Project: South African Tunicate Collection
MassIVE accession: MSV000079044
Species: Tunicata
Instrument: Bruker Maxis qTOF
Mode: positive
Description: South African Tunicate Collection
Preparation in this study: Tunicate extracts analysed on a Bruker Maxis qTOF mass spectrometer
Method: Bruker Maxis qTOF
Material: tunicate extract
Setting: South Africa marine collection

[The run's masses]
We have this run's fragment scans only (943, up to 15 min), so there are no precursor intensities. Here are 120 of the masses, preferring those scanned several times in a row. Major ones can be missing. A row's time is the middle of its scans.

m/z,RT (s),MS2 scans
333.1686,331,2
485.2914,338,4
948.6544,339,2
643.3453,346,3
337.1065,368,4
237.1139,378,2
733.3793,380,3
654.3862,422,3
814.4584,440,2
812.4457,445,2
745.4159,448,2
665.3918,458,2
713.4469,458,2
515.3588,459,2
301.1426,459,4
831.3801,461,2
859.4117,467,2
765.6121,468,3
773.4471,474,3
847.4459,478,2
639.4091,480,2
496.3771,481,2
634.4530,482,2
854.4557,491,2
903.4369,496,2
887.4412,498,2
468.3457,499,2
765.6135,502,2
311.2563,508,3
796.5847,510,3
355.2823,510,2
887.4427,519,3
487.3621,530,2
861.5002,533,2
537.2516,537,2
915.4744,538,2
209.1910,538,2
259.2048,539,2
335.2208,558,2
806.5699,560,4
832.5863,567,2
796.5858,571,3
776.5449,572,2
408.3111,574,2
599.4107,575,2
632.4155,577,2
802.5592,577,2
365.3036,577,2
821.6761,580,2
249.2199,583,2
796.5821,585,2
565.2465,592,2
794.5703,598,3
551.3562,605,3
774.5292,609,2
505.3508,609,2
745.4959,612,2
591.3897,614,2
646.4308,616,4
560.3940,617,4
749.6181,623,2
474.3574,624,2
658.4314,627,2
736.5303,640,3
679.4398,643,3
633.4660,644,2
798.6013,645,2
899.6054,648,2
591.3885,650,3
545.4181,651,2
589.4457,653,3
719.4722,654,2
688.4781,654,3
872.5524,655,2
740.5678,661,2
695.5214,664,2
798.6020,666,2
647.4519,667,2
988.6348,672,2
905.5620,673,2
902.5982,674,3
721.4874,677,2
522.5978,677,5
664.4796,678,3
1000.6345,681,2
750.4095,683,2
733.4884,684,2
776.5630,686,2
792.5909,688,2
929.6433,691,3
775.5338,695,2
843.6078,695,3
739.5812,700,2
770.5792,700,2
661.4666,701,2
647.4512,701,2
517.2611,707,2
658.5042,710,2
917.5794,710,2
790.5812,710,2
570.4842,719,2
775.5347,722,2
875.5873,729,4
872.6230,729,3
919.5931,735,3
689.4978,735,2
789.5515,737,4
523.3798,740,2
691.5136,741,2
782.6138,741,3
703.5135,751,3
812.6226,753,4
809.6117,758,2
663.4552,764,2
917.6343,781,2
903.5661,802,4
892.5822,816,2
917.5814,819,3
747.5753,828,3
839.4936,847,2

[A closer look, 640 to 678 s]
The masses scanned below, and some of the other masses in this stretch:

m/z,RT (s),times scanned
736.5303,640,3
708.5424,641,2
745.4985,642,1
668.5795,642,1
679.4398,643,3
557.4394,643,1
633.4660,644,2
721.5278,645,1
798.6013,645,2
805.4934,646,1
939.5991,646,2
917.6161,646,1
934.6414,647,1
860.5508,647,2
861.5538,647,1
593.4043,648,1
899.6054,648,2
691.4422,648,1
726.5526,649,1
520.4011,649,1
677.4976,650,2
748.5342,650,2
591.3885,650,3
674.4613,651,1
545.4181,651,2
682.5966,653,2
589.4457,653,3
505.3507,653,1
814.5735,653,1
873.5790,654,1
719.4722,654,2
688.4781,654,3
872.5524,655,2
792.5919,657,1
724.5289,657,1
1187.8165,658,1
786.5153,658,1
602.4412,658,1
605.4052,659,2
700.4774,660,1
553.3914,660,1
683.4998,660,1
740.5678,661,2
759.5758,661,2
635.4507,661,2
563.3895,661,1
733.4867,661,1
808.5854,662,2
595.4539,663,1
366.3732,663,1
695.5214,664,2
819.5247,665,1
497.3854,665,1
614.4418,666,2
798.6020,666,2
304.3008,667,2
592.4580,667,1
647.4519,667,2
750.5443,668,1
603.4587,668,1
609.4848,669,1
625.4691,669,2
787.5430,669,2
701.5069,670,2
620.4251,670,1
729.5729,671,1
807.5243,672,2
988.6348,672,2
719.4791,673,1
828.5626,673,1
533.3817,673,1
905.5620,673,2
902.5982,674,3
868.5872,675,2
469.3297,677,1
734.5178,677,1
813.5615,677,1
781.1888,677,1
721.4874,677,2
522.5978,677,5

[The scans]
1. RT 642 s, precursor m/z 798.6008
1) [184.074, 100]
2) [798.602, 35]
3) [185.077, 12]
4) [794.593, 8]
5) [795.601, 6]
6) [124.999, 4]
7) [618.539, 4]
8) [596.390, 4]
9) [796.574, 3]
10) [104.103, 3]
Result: The ion is C45H85NO8P+. Confidence 1.00. Likely class: Glycerophospholipids.
Peak assignments:
124.999 C2H6O4P+
184.074 C5H15NO4P+
798.602 C45H85NO8P+ (precursor)

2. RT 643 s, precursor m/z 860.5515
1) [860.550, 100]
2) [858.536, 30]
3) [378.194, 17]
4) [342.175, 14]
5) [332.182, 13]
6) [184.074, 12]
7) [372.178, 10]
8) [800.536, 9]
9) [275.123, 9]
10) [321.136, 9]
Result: Neutral losses: C2H4O2 to 800.536.

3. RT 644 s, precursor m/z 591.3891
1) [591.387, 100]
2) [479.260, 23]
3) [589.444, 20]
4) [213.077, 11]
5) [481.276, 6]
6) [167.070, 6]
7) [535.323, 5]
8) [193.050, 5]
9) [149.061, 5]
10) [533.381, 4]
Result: C32H56NaO8+; most likely C32H56O8 as [M+Na]+. No structure assigned. Confidence 0.80.
Peak assignments:
149.061 C9H9O2+
167.070 C9H11O3+
193.050 C10H9O4+
213.077 C10H13O5+
479.260 C24H40NaO8+
481.276 C24H42NaO8+
535.323 C28H48NaO8+ loss of C4H8
591.387 C32H56NaO8+ (precursor)

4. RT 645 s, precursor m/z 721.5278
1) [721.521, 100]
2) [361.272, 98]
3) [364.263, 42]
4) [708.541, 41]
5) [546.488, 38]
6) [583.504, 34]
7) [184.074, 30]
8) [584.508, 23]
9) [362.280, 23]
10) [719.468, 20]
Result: No annotation.

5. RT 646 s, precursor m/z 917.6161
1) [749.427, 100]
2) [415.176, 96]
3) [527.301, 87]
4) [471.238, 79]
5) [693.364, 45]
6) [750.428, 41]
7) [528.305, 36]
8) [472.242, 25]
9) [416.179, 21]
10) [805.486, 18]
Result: [M+H]+ of C56H84O10; best candidate, uncertain: CC(C)(C)c1cc(CCC(=O)OCC(CO)(COC(=O)CCc2cc(C(C)(C)C)c(O)c(C(C)(C)C)c2)COC(=O)CCc2cc(C(C)(C)C)c(O)c(C(C)(C)C)c2)cc(C(C)(C)C)c1O. Confidence 0.66.
Ranked candidates for C56H84O10 [M+H]+:
66% CC(C)(C)c1cc(CCC(=O)OCC(CO)(COC(=O)CCc2cc(C(C)(C)C)c(O)c(C(C)(C)C)c2)COC(=O)CCc2cc(C(C)(C)C)c(O)c(C(C)(C)C)c2)cc(C(C)(C)C)c1O
34% none of these
Peak assignments:
415.176 C23H27O7+
471.238 C27H35O7+
527.301 C31H43O7+
693.364 C40H53O10+
749.427 C44H61O10+
805.486 C48H69O10+

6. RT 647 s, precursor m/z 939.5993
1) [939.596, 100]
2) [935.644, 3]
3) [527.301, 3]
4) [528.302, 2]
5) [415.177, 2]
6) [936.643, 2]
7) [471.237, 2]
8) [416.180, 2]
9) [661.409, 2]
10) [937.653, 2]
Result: Comes out with scan 5, and the two masses fit one molecule, C56H84O10, as [M+H]+ there and [M+Na]+ here. The ion is then C56H84NaO10+.
Peak assignments:
415.177 C23H27O7+
939.596 C56H84NaO10+ (precursor)

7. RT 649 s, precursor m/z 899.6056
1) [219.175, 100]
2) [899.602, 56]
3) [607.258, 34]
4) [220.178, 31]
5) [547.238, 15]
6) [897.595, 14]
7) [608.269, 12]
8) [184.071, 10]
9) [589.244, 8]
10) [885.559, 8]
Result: Appears at about the same time as scan 5, and the two masses fit one molecule, C56H84O10, as [M+H]+ there and [M+H-H2O]+ here. So this ion is probably C56H83O9+.

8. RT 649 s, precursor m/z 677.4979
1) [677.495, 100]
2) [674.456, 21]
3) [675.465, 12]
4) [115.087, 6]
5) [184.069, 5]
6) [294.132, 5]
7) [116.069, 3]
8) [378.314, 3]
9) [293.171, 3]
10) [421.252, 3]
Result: By mass alone: 115.087 C5H11N2O+.

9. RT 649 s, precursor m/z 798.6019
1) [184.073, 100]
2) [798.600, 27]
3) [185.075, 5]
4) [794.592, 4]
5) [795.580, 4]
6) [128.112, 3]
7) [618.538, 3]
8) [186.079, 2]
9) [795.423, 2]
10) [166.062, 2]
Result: The ion is C45H85NO8P+. Confidence 0.99.
Peak assignments:
184.073 C5H15NO4P+
798.600 C45H85NO8P+ (precursor)

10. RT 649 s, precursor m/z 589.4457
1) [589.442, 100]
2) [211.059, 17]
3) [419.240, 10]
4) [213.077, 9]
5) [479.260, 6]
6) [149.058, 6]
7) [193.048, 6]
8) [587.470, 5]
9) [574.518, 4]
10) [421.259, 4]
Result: Unassigned.

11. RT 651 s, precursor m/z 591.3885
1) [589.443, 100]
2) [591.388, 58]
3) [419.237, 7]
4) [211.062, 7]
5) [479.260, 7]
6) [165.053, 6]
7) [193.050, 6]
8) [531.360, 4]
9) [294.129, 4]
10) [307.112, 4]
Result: Ion formula probably C32H56NaO8+. Some main peaks are unassigned, so the spectrum may be mixed.

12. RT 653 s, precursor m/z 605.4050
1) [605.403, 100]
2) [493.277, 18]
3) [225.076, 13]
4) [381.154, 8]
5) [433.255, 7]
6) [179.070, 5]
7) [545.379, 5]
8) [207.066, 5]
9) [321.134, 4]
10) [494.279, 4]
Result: C33H58NaO8+; most likely C33H58O8 as [M+Na]+. No structure assigned. Confidence 0.75.
Peak assignments:
207.066 C11H11O4+
225.076 C11H13O5+
381.154 C17H26NaO8+
433.255 C23H38NaO6+
493.277 C25H42NaO8+
545.379 C31H54NaO6+ loss of C2H4O2
605.403 C33H58NaO8+ (precursor)

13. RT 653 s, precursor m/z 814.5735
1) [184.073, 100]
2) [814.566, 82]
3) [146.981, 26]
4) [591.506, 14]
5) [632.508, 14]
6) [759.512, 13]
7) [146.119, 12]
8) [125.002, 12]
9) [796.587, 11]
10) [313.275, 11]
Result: The ion is C46H82NNaO7P+. This ion alone may not settle the call. Confidence 0.95.
Peak assignments:
146.119 C7H16NO2+
146.981 C2H5NaO4P+
313.275 C19H37O3+
814.566 C46H82NNaO7P+ (precursor)

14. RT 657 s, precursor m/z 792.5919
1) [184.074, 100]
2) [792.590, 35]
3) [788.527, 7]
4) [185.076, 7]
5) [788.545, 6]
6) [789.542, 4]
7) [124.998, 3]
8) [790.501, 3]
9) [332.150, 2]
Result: ether phosphatidylcholine; PC O-38:6; C46H82NO7P; [M+H]+.
Peak assignments:
184.074 C5H15NO4P+
792.590 C46H83NO7P+ (precursor)

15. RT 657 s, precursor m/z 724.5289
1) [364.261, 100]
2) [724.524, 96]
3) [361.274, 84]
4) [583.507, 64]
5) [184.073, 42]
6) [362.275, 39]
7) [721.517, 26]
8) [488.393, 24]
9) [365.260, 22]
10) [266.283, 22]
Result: The ion is C41H75NO7P+. Confidence 0.99. Likely class: Glycerophospholipids.
Peak assignments:
184.073 C5H15NO4P+
266.283 C18H36N+
361.274 C23H37O3+
364.261 C18H39NO4P+
583.507 C39H67O3+
724.524 C41H75NO7P+ (precursor)

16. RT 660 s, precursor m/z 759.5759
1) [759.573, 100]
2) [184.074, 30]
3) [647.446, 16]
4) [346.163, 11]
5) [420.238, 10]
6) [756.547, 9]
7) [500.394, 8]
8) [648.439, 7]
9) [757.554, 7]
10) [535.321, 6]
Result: Unassigned.

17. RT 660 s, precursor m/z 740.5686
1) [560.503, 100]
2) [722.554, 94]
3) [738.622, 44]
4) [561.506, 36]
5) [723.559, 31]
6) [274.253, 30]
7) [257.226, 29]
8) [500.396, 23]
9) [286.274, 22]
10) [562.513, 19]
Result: Likely the lipid HexCer 36:3;O3 (C42H77NO9, [M+H]+). Confidence 0.74.
Peak assignments:
257.226 C19H29+
274.253 C19H32N+
286.274 C17H36NO2+
500.396 C28H54NO6+
560.503 C36H66NO3+
722.554 C42H76NO8+ loss of H2O

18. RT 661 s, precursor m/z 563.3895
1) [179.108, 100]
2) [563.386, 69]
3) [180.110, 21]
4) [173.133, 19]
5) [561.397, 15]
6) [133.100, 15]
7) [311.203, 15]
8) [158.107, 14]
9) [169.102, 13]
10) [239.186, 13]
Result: By mass alone: 173.133 C13H17+, 169.102 C13H13+.

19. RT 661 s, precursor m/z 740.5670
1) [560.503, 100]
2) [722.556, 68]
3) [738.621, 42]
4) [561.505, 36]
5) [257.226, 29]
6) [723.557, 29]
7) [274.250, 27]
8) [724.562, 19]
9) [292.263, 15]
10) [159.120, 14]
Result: C42H78NO9+; most likely C42H77NO9 as [M+H]+. No structure assigned. Confidence 0.96. Likely class: Sphingolipids.
Peak assignments:
257.226 C19H29+
292.263 C19H34NO+
560.503 C36H66NO3+
722.556 C42H76NO8+ loss of H2O

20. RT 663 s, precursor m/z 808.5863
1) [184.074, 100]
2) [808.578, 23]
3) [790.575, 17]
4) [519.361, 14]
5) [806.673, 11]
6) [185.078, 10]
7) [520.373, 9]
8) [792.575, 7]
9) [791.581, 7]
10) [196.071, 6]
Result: Likely the lipid PC 38:5 (C46H82NO8P, [M+H]+). Confidence 0.74.
Peak assignments:
184.074 C5H15NO4P+
519.361 C31H52O4P+
790.575 C46H81NO7P+ loss of H2O
808.578 C46H83NO8P+ (precursor)

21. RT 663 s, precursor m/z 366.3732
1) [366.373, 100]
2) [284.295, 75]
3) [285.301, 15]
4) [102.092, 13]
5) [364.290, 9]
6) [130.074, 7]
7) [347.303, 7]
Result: Likely N-cyclohexyloctadecanamide, CCCCCCCCCCCCCCCCCC(=O)NC1CCCCC1 or a close isomer (C24H47NO, [M+H]+). Confidence 0.76.
Peak assignments:
102.092 C5H12NO+
284.295 C18H38NO+ loss of C6H10
366.373 C24H48NO+ (precursor)

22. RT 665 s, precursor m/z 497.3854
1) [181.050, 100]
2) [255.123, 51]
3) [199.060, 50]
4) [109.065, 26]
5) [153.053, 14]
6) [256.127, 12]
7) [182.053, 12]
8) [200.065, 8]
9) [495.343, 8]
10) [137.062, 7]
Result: C29H53O6+; most likely C29H52O6 as [M+H]+. No structure assigned. Confidence 0.80.
Peak assignments:
109.065 C7H9O+
181.050 C9H9O4+
199.060 C9H11O5+
255.123 C13H19O5+

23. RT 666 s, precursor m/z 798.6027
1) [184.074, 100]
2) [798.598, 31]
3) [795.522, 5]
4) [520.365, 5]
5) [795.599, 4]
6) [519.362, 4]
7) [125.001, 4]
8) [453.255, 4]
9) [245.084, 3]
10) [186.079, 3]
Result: The ion is C45H85NO8P+. Confidence 1.00. Likely class: Glycerophospholipids.
Peak assignments:
184.074 C5H15NO4P+
798.598 C45H85NO8P+ (precursor)

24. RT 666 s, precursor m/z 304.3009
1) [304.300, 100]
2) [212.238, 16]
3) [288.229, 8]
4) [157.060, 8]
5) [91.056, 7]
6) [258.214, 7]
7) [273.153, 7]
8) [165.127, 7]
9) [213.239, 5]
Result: The ion is C21H38N+.

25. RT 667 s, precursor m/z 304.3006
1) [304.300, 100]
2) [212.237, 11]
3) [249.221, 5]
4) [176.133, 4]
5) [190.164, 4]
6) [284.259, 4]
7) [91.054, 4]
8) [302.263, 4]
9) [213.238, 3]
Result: The ion is C21H38N+.

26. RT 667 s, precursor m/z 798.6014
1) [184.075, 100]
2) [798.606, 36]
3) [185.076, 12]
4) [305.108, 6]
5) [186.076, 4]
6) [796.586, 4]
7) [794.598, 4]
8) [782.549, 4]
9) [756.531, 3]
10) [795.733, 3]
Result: C45H85NO8P+; most likely C45H84NO8P as [M+H]+. No structure assigned. Confidence 0.98. Likely class: Glycerophospholipids.
Peak assignments:
186.076 C8H12NO4+
798.606 C45H85NO8P+ (precursor)

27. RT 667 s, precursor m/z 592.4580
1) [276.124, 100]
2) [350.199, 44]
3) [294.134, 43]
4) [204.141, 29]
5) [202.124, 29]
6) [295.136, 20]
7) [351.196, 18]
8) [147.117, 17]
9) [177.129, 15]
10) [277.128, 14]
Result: By mass alone: 147.117 C11H15+.

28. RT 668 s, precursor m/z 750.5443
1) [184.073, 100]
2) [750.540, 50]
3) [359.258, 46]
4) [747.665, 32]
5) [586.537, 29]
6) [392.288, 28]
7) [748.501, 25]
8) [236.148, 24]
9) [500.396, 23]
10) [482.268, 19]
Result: Ion formula probably C43H77NO7P+. Confidence 0.74.
Peak assignments:
184.073 C5H15NO4P+
359.258 C23H35O3+
482.268 C25H41NO6P+
750.540 C43H77NO7P+ (precursor)

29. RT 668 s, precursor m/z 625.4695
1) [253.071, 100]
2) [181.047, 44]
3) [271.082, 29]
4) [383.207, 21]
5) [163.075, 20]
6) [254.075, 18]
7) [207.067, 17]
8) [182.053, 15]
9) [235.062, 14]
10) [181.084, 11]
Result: Ion formula probably C36H65O8+. Confidence 0.59.
Peak assignments:
163.075 C10H11O2+
207.067 C11H11O4+
235.062 C12H11O5+
253.071 C12H13O6+
271.082 C12H15O7+
383.207 C20H31O7+

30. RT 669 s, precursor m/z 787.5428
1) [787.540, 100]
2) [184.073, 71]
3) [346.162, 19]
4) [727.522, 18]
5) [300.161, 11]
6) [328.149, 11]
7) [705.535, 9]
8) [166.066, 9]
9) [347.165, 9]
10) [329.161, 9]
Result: Neutral losses: C2H4O2 to 727.522.

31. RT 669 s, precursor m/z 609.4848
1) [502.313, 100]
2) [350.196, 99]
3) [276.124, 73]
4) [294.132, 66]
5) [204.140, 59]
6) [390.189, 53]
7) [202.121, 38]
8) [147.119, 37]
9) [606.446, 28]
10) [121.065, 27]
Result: Unknown.

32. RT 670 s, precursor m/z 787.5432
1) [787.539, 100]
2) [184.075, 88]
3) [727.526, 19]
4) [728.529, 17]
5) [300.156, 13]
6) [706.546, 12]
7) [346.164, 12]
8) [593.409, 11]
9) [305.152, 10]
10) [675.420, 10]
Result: Neutral losses: C2H4O2 to 727.526.

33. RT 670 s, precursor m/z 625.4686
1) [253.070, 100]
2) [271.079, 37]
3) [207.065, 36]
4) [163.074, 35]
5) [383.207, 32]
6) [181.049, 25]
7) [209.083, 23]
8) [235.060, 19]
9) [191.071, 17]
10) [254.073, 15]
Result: Ion formula probably C36H65O8+. Confidence 0.59.
Peak assignments:
181.049 C9H9O4+
191.071 C11H11O3+
207.065 C11H11O4+
235.060 C12H11O5+
253.070 C12H13O6+
383.207 C20H31O7+

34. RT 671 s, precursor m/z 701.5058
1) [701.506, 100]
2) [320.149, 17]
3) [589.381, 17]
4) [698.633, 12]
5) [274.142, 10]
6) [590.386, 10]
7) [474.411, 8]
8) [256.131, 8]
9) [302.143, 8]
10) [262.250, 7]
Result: No confident match or formula.

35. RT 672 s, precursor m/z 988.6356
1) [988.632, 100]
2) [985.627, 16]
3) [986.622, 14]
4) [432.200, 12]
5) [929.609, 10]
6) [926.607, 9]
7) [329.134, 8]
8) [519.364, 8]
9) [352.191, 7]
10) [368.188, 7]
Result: No annotation.

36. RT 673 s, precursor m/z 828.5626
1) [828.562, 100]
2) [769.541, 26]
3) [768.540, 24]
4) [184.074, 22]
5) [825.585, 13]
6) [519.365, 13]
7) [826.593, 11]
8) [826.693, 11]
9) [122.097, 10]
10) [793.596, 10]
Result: Neutral losses: C2H4O2 to 768.540. By mass alone: 122.097 C8H12N+.

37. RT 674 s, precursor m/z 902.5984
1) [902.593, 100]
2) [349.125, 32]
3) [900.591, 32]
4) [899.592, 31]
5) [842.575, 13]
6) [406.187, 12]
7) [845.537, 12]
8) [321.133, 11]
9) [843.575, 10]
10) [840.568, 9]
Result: Neutral losses: C2H4O2 to 842.575.

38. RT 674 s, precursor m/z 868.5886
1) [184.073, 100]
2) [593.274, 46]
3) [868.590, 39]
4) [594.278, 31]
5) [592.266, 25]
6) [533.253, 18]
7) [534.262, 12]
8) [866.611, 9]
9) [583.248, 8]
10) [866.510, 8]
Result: The ion is best explained as C51H83NO8P+.
Peak assignments:
184.073 C5H15NO4P+
534.262 C28H41NO7P+
868.590 C51H83NO8P+ (precursor)

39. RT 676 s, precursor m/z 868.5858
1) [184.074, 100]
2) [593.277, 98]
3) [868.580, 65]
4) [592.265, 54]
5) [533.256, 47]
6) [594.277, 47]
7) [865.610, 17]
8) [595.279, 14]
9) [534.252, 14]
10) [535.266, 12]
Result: Formula only (level 4): ion C51H83NO8P+; adduct uncertain.
Peak assignments:
184.074 C5H15NO4P+
868.580 C51H83NO8P+ (precursor)

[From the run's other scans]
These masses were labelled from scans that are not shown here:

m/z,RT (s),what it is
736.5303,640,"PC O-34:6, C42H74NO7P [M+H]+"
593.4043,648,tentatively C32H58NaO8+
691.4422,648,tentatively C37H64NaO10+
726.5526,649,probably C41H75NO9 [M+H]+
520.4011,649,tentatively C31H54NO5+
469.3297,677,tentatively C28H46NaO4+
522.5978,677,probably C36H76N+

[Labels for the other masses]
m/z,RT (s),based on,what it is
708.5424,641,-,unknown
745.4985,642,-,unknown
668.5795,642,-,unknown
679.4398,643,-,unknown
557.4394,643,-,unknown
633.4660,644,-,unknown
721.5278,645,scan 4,unknown
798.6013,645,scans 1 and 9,C45H85NO8P+
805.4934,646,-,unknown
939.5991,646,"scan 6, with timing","probably [M+Na]+ of the molecule that gives 917.6161 (C56H84O10), usually a lab contaminant"
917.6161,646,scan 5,"tentatively CC(C)(C)c1cc(CCC(=O)OCC(CO)(COC(=O)CCc2cc(C(C)(C)C)c(O)c(C(C)(C)C)c2)COC(=O)CCc2cc(C(C)(C)C)c(O)c(C(C)(C)C)c2)cc(C(C)(C)C)c1O, C56H84O10 [M+H]+, usually a lab contaminant"
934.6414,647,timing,"probably [M+NH4]+ of the molecule that gives 917.6161 (C56H84O10), usually a lab contaminant"
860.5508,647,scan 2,unknown
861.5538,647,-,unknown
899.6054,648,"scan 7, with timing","probably [M+H-H2O]+ of the molecule that gives 917.6161 (C56H84O10), usually a lab contaminant"
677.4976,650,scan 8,unknown
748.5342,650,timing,probably [M+Na]+ of the molecule that gives 726.5526 (C41H75NO9)
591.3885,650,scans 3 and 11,probably C32H56O8 [M+Na]+
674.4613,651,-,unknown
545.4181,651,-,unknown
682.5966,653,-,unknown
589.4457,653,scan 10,unknown
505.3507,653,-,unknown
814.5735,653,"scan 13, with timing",probably [M+Na]+ of the molecule that gives 792.5919 (PC O-38:6)
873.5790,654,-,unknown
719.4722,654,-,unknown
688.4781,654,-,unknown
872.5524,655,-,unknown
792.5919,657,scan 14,"PC O-38:6, C46H82NO7P [M+H]+"
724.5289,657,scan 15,C41H75NO7P+
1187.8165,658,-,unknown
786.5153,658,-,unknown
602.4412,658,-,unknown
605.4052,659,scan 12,probably C33H58O8 [M+Na]+
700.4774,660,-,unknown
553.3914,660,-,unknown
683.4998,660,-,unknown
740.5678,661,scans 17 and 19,"likely HexCer 36:3;O3, C42H77NO9 [M+H]+"
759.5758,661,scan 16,unknown
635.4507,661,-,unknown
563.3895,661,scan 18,unknown
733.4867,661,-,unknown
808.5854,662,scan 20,"likely PC 38:5, C46H82NO8P [M+H]+"
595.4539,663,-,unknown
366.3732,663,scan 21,"likely N-cyclohexyloctadecanamide or an isomer, C24H47NO [M+H]+, usually a lab contaminant"
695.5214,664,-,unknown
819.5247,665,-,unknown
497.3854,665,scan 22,probably C29H52O6 [M+H]+
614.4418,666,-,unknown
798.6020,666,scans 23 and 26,probably C45H84NO8P [M+H]+
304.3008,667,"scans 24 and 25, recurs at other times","probably C21H38N+ (perhaps background, or a peak's tail)"
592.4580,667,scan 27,unknown
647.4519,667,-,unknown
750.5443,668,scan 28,tentatively C43H77NO7P+
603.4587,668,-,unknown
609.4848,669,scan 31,unknown
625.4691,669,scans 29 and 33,tentatively C36H65O8+
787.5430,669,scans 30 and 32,unknown
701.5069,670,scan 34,unknown
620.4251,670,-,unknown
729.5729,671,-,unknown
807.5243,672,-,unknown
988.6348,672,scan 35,unknown
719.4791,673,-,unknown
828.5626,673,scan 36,unknown
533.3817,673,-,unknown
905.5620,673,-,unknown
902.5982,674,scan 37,unknown
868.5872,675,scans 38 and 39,C51H83NO8P+
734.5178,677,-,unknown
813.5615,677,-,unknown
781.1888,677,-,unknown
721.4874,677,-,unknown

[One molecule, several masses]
- At 646 s, 4 masses probably come from one molecule, tentatively CC(C)(C)c1cc(CCC(=O)OCC(CO)(COC(=O)CCc2cc(C(C)(C)C)c(O)c(C(C)(C)C)c2)COC(=O)CCc2cc(C(C)(C)C)c(O)c(C(C)(C)C)c2)cc(C(C)(C)C)c1O (C56H84O10), usually a lab contaminant: 917.6161 [M+H]+, 939.5991 [M+Na]+, 934.6414 [M+NH4]+ and 899.6054 [M+H-H2O]+.
- At 649 s, 2 masses probably come from one molecule, C41H75NO9: 726.5526 [M+H]+ and 748.5342 [M+Na]+.
- At 657 s, 2 masses probably come from one molecule, PC O-38:6 (C46H82NO7P): 792.5919 [M+H]+ and 814.5735 [M+Na]+.